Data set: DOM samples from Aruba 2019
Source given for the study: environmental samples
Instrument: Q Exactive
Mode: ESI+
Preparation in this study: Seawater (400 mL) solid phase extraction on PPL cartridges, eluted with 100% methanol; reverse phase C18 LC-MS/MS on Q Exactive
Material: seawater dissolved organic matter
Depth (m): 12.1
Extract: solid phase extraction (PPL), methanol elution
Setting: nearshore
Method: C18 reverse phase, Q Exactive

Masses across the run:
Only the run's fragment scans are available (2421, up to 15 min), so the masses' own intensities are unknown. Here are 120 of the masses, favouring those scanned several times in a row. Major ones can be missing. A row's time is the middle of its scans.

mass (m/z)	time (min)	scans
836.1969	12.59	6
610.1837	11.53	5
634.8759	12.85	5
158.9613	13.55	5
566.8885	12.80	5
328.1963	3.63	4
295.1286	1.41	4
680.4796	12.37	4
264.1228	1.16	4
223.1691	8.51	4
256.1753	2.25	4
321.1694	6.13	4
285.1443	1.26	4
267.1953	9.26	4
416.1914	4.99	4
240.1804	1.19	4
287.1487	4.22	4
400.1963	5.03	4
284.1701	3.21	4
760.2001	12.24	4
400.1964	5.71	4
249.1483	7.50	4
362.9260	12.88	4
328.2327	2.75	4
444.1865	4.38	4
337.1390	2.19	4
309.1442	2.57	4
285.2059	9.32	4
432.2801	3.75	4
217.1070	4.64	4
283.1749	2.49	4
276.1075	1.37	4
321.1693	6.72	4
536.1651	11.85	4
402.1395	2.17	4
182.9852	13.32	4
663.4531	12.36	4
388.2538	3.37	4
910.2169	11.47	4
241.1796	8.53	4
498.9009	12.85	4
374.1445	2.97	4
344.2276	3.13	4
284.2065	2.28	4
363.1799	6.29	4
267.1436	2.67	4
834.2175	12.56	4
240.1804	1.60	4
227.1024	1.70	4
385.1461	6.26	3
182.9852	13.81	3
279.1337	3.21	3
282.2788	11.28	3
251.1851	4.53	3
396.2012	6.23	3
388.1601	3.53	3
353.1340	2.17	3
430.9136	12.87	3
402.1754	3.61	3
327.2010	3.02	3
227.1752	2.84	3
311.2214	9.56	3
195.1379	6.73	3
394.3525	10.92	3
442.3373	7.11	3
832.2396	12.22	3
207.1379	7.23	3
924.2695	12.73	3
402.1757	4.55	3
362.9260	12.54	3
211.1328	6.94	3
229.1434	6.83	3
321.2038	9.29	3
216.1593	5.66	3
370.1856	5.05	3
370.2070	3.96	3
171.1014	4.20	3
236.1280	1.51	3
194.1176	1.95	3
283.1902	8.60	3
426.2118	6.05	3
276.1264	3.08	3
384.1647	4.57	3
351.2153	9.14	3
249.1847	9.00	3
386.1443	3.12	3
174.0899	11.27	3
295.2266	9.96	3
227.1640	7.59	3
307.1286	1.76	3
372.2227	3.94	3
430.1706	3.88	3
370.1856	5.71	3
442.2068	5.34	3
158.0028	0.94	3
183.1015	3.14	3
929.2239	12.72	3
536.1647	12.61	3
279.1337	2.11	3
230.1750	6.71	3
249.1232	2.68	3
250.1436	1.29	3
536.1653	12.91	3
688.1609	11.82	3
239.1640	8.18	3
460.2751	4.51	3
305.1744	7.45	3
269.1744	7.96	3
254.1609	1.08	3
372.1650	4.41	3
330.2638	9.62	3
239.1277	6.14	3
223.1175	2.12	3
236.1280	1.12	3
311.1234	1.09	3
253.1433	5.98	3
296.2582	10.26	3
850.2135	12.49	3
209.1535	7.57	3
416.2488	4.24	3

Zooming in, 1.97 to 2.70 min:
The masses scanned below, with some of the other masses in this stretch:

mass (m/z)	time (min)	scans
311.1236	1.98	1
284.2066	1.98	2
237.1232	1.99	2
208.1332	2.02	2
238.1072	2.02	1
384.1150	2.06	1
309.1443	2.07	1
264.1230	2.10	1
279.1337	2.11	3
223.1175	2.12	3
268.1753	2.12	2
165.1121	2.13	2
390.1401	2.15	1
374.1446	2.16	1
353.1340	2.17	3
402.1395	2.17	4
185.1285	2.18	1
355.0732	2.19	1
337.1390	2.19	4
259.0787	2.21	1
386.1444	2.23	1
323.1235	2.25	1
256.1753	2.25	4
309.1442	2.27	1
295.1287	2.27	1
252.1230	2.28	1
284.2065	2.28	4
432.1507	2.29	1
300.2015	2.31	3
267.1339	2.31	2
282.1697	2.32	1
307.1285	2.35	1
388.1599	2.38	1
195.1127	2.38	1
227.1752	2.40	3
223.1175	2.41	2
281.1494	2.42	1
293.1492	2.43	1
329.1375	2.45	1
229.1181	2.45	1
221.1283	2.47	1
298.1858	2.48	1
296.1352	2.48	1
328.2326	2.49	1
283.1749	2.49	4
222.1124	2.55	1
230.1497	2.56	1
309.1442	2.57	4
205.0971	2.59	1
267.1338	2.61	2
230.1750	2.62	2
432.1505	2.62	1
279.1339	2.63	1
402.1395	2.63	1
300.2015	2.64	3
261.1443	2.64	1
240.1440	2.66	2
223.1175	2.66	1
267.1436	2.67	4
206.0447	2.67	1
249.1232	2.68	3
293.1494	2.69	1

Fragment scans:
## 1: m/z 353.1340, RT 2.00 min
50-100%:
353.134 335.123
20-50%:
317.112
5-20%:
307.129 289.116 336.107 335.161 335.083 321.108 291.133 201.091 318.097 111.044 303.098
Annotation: Tentative composition C16H21N2O7+.
Peaks:
353.134 precursor
335.123 C16H19N2O6+ (H2O lost)
321.108 C15H17N2O6+ (CH4O lost)
318.097 C16H16NO6+ (H2O + NH3 lost)
307.129 C15H19N2O5+ (CH2O2 lost)
303.098 C15H15N2O5+
289.116 C12H19NO7+•
201.091 C13H13O2+
111.044 C6H7O2+

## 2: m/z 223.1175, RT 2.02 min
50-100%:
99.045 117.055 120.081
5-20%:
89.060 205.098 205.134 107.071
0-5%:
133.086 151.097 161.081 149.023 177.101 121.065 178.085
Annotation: Fragments with one fitting formula: 120.081 C8H10N+, 117.055 C5H9O3+, 107.071 C4H11O3+, 89.060 C4H9O2+.

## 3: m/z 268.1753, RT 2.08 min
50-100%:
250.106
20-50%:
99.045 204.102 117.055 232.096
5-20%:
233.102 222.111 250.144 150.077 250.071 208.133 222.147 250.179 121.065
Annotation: Tentative composition C11H26NO6+. The call may need more than this one scan.

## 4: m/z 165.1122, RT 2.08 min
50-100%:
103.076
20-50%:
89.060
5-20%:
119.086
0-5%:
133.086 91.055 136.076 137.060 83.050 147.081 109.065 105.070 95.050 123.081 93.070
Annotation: Likely Triethylene glycol monomethyl ether, COCCOCCOCCO (C7H16O4, [M+H]+).
Peaks:
133.086 C6H13O3+ (CH4O lost)
103.076 C5H11O2+ (C2H6O2 lost)
89.060 C4H9O2+ (C3H8O2 lost)
Ranked candidates for C7H16O4 [M+H]+:
Triethylene glycol monomethyl ether, COCCOCCOCCO (0.72)
none of these (0.28)

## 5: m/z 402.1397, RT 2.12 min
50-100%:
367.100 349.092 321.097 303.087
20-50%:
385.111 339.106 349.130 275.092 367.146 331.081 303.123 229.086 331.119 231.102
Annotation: C17H24NO10+; most likely C17H20O10 as [M+NH4]+. No structure assigned.
Peaks:
349.092 C17H17O8+ (2 H2O + NH3 lost)
331.081 C17H15O7+
321.097 C16H17O7+
303.087 C16H15O6+
275.092 C15H15O5+
231.102 C14H15O3+
229.086 C14H13O3+

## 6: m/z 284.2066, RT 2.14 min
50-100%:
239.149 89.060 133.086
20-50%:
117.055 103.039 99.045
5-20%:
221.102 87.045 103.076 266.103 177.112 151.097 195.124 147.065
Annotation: C12H30NO6+; most likely C12H26O6 as [M+NH4]+. No structure assigned.
Peaks:
239.149 C10H23O6+ (C2H7N lost)
195.124 C8H19O5+ (C4H11NO lost)
151.097 C6H15O4+
147.065 C6H11O4+
133.086 C6H13O3+
117.055 C5H9O3+
103.076 C5H11O2+
103.039 C4H7O3+
99.045 C5H7O2+
89.060 C4H9O2+
87.045 C4H7O2+

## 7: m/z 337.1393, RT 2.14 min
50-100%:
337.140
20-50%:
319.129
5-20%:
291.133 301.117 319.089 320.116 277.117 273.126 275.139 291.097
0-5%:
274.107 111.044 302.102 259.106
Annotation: C16H21N2O6+; most likely C16H20N2O6 as [M+H]+. No structure assigned.
Peaks:
337.140 precursor
319.129 C16H19N2O5+ (H2O lost)
302.102 C16H16NO5+ (H2O + NH3 lost)
291.133 C15H19N2O4+ (CH2O2 lost)
275.139 C15H19N2O3+ (CH2O3 lost)
274.107 C15H16NO4+ (CH5NO2 lost)
111.044 C6H7O2+

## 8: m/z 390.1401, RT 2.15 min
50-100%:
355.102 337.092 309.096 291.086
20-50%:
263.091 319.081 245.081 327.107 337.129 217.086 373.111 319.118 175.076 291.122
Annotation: Formula candidates: C16H24NO10+, score 0.20.

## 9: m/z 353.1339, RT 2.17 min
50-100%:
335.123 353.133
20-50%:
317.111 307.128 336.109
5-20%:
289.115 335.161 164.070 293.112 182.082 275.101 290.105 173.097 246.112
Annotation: Tentative composition C16H21N2O7+.

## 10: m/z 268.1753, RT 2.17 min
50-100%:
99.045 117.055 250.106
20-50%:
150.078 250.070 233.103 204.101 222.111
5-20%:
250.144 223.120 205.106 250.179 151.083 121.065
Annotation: Tentative composition C11H26NO6+. The call may need more than this one scan.

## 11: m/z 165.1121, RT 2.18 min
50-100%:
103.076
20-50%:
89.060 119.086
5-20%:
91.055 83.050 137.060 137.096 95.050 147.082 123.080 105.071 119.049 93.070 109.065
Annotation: [M+H]+ of C7H16O4; a weak lead is Triethylene glycol monomethyl ether, COCCOCCOCCO or something close to it.
Peaks:
103.076 C5H11O2+ (C2H6O2 lost)
95.050 C6H7O+
93.070 C7H9+
89.060 C4H9O2+ (C3H8O2 lost)
83.050 C5H7O+
Ranked candidates for C7H16O4 [M+H]+:
Triethylene glycol monomethyl ether, COCCOCCOCCO (0.10)
none of these (0.90)

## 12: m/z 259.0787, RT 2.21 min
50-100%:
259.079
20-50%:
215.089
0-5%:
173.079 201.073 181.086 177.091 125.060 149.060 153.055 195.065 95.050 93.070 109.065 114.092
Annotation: Formula candidates: C15H15O2S+, score 0.32; C9H16NaO7+, score 0.17. Mass differences fit CO2 to 215.089, C3H2O3 to 173.079. Fragments with one fitting formula: 109.065 C7H9O+, 95.050 C6H7O+, 93.070 C7H9+.

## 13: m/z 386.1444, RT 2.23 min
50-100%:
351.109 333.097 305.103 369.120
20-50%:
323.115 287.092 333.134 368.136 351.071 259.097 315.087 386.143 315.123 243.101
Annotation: The ion is C17H24NO9+.
Peaks:
386.143 precursor
368.136 C17H22NO8+ (H2O lost)
333.097 C17H17O7+ (2 H2O + NH3 lost)
315.087 C17H15O6+
305.103 C16H17O6+
287.092 C16H15O5+
259.097 C15H15O4+
243.101 C15H15O3+

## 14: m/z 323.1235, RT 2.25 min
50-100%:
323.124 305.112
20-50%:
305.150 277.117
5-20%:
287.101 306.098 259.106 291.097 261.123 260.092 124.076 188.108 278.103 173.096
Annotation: The ion is C15H19N2O6+.
Peaks:
323.124 precursor
306.098 C15H16NO6+ (NH3 lost)
291.097 C14H15N2O5+ (CH4O lost)
278.103 C14H16NO5+ (CH3NO lost)
261.123 C14H17N2O3+ (CH2O3 lost)
260.092 C14H14NO4+ (CH5NO2 lost)
259.106 C11H17NO6+•
188.108 C12H14NO+
173.096 C12H13O+
124.076 C7H10NO+

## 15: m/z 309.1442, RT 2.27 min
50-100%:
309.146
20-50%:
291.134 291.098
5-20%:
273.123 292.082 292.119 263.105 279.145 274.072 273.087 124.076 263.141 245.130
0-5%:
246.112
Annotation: The ion is C15H21N2O5+.

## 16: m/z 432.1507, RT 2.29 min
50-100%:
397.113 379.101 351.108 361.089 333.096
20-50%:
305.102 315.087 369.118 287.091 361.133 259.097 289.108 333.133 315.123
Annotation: C18H26NO11+; most likely C18H22O11 as [M+NH4]+. No structure assigned.
Peaks:
397.113 C18H21O10+ (H2O + NH3 lost)
369.118 C17H21O9+ (CH5NO2 lost)
351.108 C17H19O8+
333.096 C17H17O7+
315.087 C17H15O6+
305.102 C16H17O6+
289.108 C16H17O5+
287.091 C16H15O5+
259.097 C15H15O4+

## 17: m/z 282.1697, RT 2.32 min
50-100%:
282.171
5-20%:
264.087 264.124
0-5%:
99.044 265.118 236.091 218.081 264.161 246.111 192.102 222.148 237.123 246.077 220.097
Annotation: C15H24NO4+; most likely C15H23NO4 as [M+H]+. No structure assigned.
Peaks:
282.171 precursor
264.161 C15H22NO3+ (H2O lost)
220.097 C12H14NO3+
192.102 C11H14NO2+ (C4H10O2 lost)
99.044 C5H7O2+

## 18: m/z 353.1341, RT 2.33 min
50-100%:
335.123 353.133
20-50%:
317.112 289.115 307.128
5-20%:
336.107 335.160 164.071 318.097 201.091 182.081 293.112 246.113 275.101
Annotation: Mass differences fit NH3 to 336.107, H2O to 335.123, H2O + NH3 to 318.097.

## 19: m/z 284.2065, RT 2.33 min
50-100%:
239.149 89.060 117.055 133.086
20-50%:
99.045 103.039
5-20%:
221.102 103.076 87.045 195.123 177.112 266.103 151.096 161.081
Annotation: C12H30NO6+; most likely C12H26O6 as [M+NH4]+. No structure assigned.
Peaks:
239.149 C10H23O6+ (C2H7N lost)
195.123 C8H19O5+ (C4H11NO lost)
151.096 C6H15O4+
133.086 C6H13O3+
117.055 C5H9O3+
103.076 C5H11O2+
103.039 C4H7O3+
99.045 C5H7O2+
89.060 C4H9O2+
87.045 C4H7O2+

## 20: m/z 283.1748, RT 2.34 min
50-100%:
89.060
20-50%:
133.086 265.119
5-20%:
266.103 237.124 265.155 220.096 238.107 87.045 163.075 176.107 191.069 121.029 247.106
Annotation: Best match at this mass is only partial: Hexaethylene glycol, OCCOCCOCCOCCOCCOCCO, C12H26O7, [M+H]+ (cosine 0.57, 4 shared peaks). Formula candidates: C12H27O7+, score 0.41. Fragments with one fitting formula: 133.086 C6H13O3+, 89.060 C4H9O2+, 87.045 C4H7O2+.

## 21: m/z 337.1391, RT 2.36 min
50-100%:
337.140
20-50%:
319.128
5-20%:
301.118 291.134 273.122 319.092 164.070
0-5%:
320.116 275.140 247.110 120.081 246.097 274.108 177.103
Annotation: C16H21N2O6+; most likely C16H20N2O6 as [M+H]+. No structure assigned.

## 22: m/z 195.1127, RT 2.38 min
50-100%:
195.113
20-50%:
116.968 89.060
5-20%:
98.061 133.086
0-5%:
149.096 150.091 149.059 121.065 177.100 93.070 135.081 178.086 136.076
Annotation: The ion is C10H15N2O2+.
Peaks:
195.113 precursor
178.086 C10H12NO2+ (NH3 lost)
150.091 C9H12NO+ (CH3NO lost)
149.059 C9H9O2+ (CH6N2 lost)
136.076 C8H10NO+ (C2H5NO lost)
135.081 C9H11O+ (CH4N2O lost)
121.065 C8H9O+ (C2H6N2O lost)
98.061 C5H8NO+ (C5H7NO lost)
93.070 C7H9+

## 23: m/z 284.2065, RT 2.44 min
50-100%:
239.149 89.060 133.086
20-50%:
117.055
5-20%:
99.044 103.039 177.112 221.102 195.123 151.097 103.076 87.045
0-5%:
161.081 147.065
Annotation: Tentatively 3,6,9,12,15-Pentaoxaheptadecan-1-ol, CCOCCOCCOCCOCCOCCO (C12H26O6, [M+NH4]+). Class: Organooxygen compounds.
Peaks:
239.149 C10H23O6+ (C2H7N lost)
195.123 C8H19O5+ (C4H11NO lost)
151.097 C6H15O4+
133.086 C6H13O3+
117.055 C5H9O3+
103.076 C5H11O2+
103.039 C4H7O3+
99.044 C5H7O2+
89.060 C4H9O2+
87.045 C4H7O2+
Ranked candidates for C12H26O6 [M+NH4]+:
3,6,9,12,15-Pentaoxaheptadecan-1-ol, CCOCCOCCOCCOCCOCCO (0.52)
none of these (0.48)

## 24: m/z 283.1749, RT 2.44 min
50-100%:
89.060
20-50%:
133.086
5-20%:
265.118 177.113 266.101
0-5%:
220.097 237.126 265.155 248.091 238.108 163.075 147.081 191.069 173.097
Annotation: Likely Hexaethylene glycol, OCCOCCOCCOCCOCCOCCO (C12H26O7, [M+H]+). Class: Organooxygen compounds.
Peaks:
177.113 C8H17O4+
133.086 C6H13O3+
89.060 C4H9O2+
Ranked candidates for C12H26O7 [M+H]+:
Hexaethylene glycol, OCCOCCOCCOCCOCCOCCO (0.81)
none of these (0.19)

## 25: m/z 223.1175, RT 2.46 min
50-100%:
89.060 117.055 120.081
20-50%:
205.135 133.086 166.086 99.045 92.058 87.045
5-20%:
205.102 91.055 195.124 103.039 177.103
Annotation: Mass differences fit CO to 195.124. Fragments with one fitting formula: 133.086 C6H13O3+, 120.081 C8H10N+, 117.055 C5H9O3+, 103.039 C4H7O3+, 91.055 C7H7+, 89.060 C4H9O2+, 87.045 C4H7O2+.

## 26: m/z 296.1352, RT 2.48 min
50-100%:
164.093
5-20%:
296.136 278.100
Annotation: C12H18N5O4+; most likely C12H17N5O4 as [M+H]+. No structure assigned. Class: Purine nucleosides.
Peaks:
296.136 precursor
164.093 C7H10N5+
Ranked candidates for C12H17N5O4 [M+H]+:
N6,N6-Dimethyladenosine, CN(C)c1ncnc2c1ncn2C1OC(CO)C(O)C1O (0.11)
n6-ethyladenosine, CCNc1ncnc2c1ncn2C1OC(CO)C(O)C1O (0.07)
none of these (0.82)

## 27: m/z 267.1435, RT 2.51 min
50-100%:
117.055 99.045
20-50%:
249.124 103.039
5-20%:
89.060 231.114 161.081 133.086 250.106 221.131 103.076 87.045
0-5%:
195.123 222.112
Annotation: Fragments with one fitting formula: 161.081 C7H13O4+, 133.086 C6H13O3+, 117.055 C5H9O3+, 103.076 C5H11O2+, 103.039 C4H7O3+, 99.045 C5H7O2+, 89.060 C4H9O2+.

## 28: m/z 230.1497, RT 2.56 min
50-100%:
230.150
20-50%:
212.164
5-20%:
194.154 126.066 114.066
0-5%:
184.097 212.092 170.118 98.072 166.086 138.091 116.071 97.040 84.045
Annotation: Fragments with one fitting formula: 170.118 C9H16NO2+, 138.091 C8H12NO+, 126.066 C5H8N3O+, 116.071 C5H10NO2+, 114.066 C4H8N3O+, 98.072 C4H8N3+.

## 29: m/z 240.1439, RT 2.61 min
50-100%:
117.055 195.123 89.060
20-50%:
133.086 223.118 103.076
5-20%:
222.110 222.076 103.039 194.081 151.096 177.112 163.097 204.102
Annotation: The ion is C9H22NO6+. Class: Carboxylic acids and derivatives. This scan alone may not settle the call.
Peaks:
223.118 C9H19O6+ (NH3 lost)
195.123 C8H19O5+ (CH3NO lost)
177.112 C8H17O4+ (CH5NO2 lost)
163.097 C7H15O4+ (C2H7NO2 lost)
151.096 C6H15O4+ (C3H7NO2 lost)
133.086 C6H13O3+
117.055 C5H9O3+
103.076 C5H11O2+
103.039 C4H7O3+
89.060 C4H9O2+

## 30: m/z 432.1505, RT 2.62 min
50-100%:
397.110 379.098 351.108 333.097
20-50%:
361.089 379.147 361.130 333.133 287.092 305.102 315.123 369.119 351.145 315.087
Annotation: The ion is C18H26NO11+.
Peaks:
379.147 C15H25NO10+•
369.119 C17H21O9+ (CH5NO2 lost)
351.108 C17H19O8+
333.097 C17H17O7+
315.087 C17H15O6+
305.102 C16H17O6+
287.092 C16H15O5+

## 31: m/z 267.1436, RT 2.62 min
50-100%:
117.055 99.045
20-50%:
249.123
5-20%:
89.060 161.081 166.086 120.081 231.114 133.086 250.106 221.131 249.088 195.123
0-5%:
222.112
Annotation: Formula candidates: C11H23O7+, score 0.76. The first would be C11H22O7 as [M+H]+. Assuming C11H23O7+: assigned ions: 195.123 C8H19O5+, 161.081 C7H13O4+, 133.086 C6H13O3+, 117.055 C5H9O3+, 99.045 C5H7O2+, 89.060 C4H9O2+.

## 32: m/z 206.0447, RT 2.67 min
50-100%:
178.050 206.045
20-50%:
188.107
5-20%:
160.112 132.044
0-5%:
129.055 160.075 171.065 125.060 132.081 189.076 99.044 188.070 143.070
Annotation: C10H8NO4+; most likely C10H7NO4 as [M+H]+. No structure assigned. Class: Quinolines and derivatives. This scan alone may not settle the call.
Peaks:
206.045 precursor
178.050 C9H8NO3+ (CO lost)
132.044 C8H6NO+ (C2H2O3 lost)
Ranked candidates for C10H7NO4 [M+H]+:
xanthurenic acid, O=C(O)c1cc(O)c2cccc(O)c2n1 (0.34)
6-hydroxykynurenic acid, O=C(O)c1cc(=O)c2cc(O)ccc2[nH]1 (0.05)
(8-hydroxy-4-oxo-1H-quinolin-2-yl) formate, O=COc1cc(=O)c2cccc(O)c2[nH]1 (0.03)
none of these (0.58)

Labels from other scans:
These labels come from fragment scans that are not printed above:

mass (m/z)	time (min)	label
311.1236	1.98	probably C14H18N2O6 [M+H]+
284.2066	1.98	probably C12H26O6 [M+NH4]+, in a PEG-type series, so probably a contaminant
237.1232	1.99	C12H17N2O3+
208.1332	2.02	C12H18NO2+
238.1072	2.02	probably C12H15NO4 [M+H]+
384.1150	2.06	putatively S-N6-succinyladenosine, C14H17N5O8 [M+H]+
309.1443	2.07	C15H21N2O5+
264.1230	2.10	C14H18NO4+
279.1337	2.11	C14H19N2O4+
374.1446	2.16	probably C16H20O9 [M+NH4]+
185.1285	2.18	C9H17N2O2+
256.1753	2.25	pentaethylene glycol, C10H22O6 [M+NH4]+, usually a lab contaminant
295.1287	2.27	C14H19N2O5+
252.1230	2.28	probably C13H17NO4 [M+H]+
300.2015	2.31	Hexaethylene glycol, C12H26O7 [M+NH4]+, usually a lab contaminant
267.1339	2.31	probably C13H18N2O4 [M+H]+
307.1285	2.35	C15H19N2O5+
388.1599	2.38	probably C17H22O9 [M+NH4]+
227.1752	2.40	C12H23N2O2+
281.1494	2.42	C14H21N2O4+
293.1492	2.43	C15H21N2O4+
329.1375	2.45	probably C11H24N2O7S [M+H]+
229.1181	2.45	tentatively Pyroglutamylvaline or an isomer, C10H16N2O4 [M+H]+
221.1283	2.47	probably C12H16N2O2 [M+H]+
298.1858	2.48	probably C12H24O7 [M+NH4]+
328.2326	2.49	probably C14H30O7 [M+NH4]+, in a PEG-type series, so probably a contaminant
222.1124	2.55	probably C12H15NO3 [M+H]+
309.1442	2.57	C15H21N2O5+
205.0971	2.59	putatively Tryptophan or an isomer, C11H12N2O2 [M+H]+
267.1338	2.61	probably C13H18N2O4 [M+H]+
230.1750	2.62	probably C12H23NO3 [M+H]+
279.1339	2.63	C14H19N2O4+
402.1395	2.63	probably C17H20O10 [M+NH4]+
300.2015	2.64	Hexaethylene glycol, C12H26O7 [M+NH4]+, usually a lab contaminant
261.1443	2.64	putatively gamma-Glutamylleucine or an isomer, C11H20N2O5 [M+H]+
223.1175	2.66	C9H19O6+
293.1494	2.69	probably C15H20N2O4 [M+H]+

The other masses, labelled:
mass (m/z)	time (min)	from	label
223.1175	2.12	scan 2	unknown
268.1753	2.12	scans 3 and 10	tentatively C11H26NO6+
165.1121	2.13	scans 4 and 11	likely Triethylene glycol monomethyl ether, C7H16O4 [M+H]+, usually a lab contaminant
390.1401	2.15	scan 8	unknown
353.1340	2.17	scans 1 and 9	tentatively C16H21N2O7+
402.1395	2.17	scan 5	probably C17H20O10 [M+NH4]+
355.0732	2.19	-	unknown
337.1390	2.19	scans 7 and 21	probably C16H20N2O6 [M+H]+
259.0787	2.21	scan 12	unknown
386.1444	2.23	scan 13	C17H24NO9+
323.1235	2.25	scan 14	C15H19N2O6+
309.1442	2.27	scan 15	probably C15H21N2O5+
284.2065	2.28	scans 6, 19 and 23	tentatively 3,6,9,12,15-Pentaoxaheptadecan-1-ol, C12H26O6 [M+NH4]+, usually a lab contaminant
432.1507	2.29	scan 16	probably C18H22O11 [M+NH4]+
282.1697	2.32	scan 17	probably C15H23NO4 [M+H]+
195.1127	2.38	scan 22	C10H15N2O2+
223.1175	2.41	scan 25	unknown
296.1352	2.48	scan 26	probably C12H17N5O4 [M+H]+
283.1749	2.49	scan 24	likely Hexaethylene glycol, C12H26O7 [M+H]+, usually a lab contaminant
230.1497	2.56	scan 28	unknown
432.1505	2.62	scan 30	C18H26NO11+
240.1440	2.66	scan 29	probably C9H22NO6+, in a PEG-type series, so probably a contaminant
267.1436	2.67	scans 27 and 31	unknown
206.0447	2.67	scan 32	probably C10H7NO4 [M+H]+
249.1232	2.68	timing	probably [M+H-H2O]+ of the molecule that gives 267.1338 (C13H18N2O4)

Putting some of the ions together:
- At 2.61 min, 2 masses probably come from one molecule, C13H18N2O4: 267.1338 [M+H]+ and 249.1232 [M+H-H2O]+.